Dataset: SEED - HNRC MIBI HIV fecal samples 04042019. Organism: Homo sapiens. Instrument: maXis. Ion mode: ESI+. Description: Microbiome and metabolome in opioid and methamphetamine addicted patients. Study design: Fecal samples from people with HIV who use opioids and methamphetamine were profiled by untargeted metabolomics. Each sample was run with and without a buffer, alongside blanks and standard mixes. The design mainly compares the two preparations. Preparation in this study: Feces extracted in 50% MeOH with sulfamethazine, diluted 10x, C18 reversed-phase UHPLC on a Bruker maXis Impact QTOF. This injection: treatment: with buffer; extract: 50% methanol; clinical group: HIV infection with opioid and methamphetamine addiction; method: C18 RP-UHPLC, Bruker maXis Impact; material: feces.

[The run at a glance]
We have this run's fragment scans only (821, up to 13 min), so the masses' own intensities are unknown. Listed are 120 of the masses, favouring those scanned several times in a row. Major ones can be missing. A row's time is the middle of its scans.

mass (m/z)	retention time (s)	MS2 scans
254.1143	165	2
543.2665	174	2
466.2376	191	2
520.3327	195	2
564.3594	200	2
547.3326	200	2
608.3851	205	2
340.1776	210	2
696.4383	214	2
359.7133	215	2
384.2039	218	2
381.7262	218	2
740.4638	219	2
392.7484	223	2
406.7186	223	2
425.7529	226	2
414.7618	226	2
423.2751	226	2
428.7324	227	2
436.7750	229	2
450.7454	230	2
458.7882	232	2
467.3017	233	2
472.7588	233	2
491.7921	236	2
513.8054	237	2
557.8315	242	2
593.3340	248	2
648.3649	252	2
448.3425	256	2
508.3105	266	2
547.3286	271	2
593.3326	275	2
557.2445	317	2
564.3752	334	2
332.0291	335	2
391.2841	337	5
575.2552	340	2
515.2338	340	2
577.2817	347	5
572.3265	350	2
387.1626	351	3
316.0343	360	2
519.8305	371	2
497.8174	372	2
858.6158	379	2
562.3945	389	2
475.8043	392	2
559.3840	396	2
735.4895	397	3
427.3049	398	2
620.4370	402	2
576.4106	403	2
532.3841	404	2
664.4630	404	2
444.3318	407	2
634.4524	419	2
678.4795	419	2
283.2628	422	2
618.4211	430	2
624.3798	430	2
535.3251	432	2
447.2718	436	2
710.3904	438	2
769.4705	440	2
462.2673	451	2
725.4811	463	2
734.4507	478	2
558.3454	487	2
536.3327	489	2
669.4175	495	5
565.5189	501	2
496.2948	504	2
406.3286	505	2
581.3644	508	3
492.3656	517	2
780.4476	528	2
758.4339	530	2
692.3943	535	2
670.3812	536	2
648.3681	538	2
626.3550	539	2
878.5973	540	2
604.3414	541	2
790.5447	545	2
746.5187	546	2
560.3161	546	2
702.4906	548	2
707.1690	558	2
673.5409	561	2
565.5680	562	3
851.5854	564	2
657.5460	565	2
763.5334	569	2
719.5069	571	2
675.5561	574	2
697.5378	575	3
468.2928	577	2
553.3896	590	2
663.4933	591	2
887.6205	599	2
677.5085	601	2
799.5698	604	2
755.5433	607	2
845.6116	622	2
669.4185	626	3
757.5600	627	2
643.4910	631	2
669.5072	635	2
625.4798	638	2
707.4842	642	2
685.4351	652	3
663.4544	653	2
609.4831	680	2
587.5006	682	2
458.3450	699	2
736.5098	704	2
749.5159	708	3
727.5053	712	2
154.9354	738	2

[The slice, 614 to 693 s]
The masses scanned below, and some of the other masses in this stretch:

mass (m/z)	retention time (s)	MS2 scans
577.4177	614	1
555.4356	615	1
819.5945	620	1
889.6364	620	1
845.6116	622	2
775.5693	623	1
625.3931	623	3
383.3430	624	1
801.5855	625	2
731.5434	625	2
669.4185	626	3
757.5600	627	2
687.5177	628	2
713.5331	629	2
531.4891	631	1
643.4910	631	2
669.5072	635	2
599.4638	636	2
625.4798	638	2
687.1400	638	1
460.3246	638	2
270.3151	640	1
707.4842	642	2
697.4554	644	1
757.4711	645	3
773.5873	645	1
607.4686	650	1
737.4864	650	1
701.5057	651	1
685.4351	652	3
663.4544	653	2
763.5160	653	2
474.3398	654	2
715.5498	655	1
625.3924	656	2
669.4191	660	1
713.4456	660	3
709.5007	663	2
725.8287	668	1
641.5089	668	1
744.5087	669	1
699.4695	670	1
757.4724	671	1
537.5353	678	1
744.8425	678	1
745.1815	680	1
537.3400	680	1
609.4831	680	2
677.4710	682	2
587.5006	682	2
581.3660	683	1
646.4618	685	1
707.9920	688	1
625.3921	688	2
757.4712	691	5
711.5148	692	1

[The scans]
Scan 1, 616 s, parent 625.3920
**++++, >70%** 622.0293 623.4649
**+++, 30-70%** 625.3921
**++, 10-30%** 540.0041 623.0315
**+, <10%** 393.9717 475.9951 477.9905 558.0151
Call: Ion formula probably C32H58NaO10+. Another ion of the same compound would help confirm this. Much of the strong signal is not assigned to this ion.

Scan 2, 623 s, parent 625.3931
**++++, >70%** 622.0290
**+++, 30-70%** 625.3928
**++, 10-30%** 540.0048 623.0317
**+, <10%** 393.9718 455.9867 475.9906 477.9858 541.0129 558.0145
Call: Ion formula probably C32H58NaO10+. Another ion of the same compound would help confirm this. Much of the strong signal is not assigned to this ion.

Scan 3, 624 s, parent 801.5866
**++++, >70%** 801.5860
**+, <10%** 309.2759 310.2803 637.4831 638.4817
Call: Ion formula probably C46H82NaO9+. Another ion of the same compound would help confirm this.

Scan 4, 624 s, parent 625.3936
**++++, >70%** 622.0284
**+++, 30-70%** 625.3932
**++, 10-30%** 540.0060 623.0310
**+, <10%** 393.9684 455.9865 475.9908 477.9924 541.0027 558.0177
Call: Ion formula probably C32H58NaO10+. Another ion of the same compound would help confirm this. Much of the strong signal is not assigned to this ion.

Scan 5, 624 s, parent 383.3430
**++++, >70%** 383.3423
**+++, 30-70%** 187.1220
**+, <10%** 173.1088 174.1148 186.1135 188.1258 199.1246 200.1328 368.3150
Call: Ranked ion formulas (unconfirmed): C26H43N2+, score 0.31.

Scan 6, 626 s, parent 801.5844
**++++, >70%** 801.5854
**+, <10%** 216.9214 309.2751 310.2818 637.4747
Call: Ion formula probably C46H82NaO9+. Another ion of the same compound would help confirm this.

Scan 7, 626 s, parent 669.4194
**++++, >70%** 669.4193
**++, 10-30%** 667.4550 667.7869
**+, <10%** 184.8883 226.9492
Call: Composition C34H62NaO11+; not identified further. Another ion of the same compound would help confirm this.

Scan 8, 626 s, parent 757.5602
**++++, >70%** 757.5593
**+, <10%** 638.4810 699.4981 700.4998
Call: Ion formula probably C44H78NaO8+. Another ion of the same compound would help confirm this.

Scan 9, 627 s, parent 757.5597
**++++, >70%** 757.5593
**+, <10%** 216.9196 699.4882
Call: Ion formula probably C44H78NaO8+. Another ion of the same compound would help confirm this.

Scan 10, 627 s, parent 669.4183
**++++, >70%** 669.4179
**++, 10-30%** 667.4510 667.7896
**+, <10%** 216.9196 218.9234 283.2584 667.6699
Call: Ion formula probably C34H62NaO11+. Another ion of the same compound would help confirm this.

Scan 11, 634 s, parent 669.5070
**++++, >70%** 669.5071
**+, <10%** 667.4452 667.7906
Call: Reads as inorganic or metal-containing ion. A better scan would help confirm this. (p = 0.77)

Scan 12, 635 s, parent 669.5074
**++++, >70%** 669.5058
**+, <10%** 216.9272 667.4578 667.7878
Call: Reads as inorganic or metal-containing ion. A better scan would help confirm this. (p = 0.78)

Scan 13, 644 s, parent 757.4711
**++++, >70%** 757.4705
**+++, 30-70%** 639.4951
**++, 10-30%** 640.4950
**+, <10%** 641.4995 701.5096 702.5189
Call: Ion formula probably C38H70NaO13+. Another ion of the same compound would help confirm this.

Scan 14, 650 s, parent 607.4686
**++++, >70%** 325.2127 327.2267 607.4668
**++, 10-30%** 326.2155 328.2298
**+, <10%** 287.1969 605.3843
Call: Composition C38H64NaO4+; not identified further. A better scan would help confirm this.

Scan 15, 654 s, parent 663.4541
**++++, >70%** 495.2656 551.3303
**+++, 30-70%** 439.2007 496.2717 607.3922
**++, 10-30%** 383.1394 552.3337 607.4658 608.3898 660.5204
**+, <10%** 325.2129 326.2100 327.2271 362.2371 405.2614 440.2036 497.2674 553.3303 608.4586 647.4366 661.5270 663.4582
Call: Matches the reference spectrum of Tris(2,4-di-tert-butylphenyl)phosphate. Formula C42H63O4P, ion [M+H]+, structure CC(C)(C)c1ccc(OP(=O)(Oc2ccc(C(C)(C)C)cc2C(C)(C)C)Oc2ccc(C(C)(C)C)cc2C(C)(C)C)c(C(C)(C)C)c1.
Peak assignments:
- 383.1394 = C22H24O4P+
- 439.2007 = C26H32O4P+
- 495.2656 = C30H40O4P+
- 663.4582 = C42H64O4P+ (precursor)

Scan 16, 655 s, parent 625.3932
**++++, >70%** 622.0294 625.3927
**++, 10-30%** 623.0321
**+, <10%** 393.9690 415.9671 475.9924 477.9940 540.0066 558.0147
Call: Ion formula probably C32H58NaO10+. Another ion of the same compound would help confirm this. Much of the strong signal is not assigned to this ion.

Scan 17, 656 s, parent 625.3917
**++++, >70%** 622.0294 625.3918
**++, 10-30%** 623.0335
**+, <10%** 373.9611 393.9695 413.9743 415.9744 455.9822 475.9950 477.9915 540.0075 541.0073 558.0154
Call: Composition C32H58NaO10+; not identified further. Another ion of the same compound would help confirm this.

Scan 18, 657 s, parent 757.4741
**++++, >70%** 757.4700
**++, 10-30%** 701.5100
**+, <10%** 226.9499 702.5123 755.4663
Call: Ion formula probably C39H70N2O10P+. A better scan would help confirm this.

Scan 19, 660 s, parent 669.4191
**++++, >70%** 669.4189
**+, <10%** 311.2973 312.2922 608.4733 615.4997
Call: Ion formula probably C34H62NaO11+. Another ion of the same compound would help confirm this.

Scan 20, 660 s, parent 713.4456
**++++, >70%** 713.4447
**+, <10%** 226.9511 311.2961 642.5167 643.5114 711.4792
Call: Ion formula probably C36H66NaO12+. Another ion of the same compound would help confirm this.

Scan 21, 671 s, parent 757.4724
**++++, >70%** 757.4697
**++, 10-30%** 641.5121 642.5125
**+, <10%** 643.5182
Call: Ion formula probably C39H70N2O10P+. A better scan would help confirm this.

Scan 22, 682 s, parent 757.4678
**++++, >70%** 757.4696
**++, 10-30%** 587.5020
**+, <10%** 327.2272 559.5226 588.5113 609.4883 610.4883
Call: Ion formula probably C38H70NaO13+. Another ion of the same compound would help confirm this.

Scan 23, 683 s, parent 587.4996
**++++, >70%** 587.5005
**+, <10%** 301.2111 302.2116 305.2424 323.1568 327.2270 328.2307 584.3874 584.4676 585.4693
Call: Ion formula probably C36H68NaO4+.

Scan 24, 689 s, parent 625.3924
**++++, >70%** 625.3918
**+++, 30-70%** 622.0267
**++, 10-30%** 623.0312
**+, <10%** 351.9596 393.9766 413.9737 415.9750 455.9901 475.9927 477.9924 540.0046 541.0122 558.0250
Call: Composition C32H58NaO10+; not identified further. Another ion of the same compound would help confirm this.

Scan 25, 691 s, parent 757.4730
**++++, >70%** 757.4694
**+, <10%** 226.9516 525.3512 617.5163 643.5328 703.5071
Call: Ion formula probably C38H70NaO13+. Another ion of the same compound would help confirm this.

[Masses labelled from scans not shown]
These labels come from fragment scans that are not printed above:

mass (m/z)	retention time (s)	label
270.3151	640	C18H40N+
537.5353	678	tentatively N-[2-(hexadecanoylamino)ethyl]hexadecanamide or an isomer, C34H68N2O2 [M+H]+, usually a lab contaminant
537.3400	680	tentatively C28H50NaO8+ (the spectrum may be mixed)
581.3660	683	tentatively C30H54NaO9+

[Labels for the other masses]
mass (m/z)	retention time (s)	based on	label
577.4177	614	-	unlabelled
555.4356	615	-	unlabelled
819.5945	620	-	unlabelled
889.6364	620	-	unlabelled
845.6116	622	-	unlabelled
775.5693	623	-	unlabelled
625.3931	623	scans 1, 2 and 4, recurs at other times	tentatively C32H58NaO10+ (the spectrum may be mixed) (perhaps background, or a peak's tail)
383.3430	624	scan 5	unlabelled
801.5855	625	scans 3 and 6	tentatively C46H82NaO9+
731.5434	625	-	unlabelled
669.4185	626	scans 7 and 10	probably C34H62NaO11+
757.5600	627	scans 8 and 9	tentatively C44H78NaO8+
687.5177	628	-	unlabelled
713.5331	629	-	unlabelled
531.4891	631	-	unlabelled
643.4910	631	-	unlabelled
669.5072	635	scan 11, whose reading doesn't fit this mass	unlabelled
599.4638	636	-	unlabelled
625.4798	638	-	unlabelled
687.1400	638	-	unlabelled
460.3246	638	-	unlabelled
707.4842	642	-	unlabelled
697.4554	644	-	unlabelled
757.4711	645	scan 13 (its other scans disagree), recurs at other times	tentatively C38H70NaO13+ (perhaps background, or a peak's tail)
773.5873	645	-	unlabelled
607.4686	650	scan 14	probably C38H64NaO4+
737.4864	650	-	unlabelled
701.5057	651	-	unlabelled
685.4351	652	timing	probably [M+Na]+ of the molecule that gives 663.4544 (putatively Tris(2,4-di-tert-butylphenyl)phosphate), usually a lab contaminant
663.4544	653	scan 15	putatively Tris(2,4-di-tert-butylphenyl)phosphate, C42H63O4P [M+H]+, usually a lab contaminant
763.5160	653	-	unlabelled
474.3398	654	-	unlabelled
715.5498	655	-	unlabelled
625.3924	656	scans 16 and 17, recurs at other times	tentatively C32H58NaO10+ (the spectrum may be mixed) (perhaps background, or a peak's tail)
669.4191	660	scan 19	tentatively C34H62NaO11+
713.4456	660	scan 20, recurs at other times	tentatively C36H66NaO12+ (perhaps background, or a peak's tail)
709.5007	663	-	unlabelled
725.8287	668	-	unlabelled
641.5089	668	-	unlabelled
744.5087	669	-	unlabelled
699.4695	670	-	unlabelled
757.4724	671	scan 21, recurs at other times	tentatively C39H70N2O10P+ (perhaps background, or a peak's tail)
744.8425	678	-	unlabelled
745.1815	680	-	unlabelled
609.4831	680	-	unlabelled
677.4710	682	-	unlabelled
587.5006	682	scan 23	tentatively C36H68NaO4+
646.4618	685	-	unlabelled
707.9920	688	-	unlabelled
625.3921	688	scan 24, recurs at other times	probably C32H58NaO10+ (perhaps background, or a peak's tail)
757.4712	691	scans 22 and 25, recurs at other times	tentatively C38H70NaO13+ (perhaps background, or a peak's tail)
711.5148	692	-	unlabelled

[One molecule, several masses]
- At 653 s, 2 masses probably come from one molecule, putatively Tris(2,4-di-tert-butylphenyl)phosphate (C42H63O4P), usually a lab contaminant: 663.4544 [M+H]+ and 685.4351 [M+Na]+.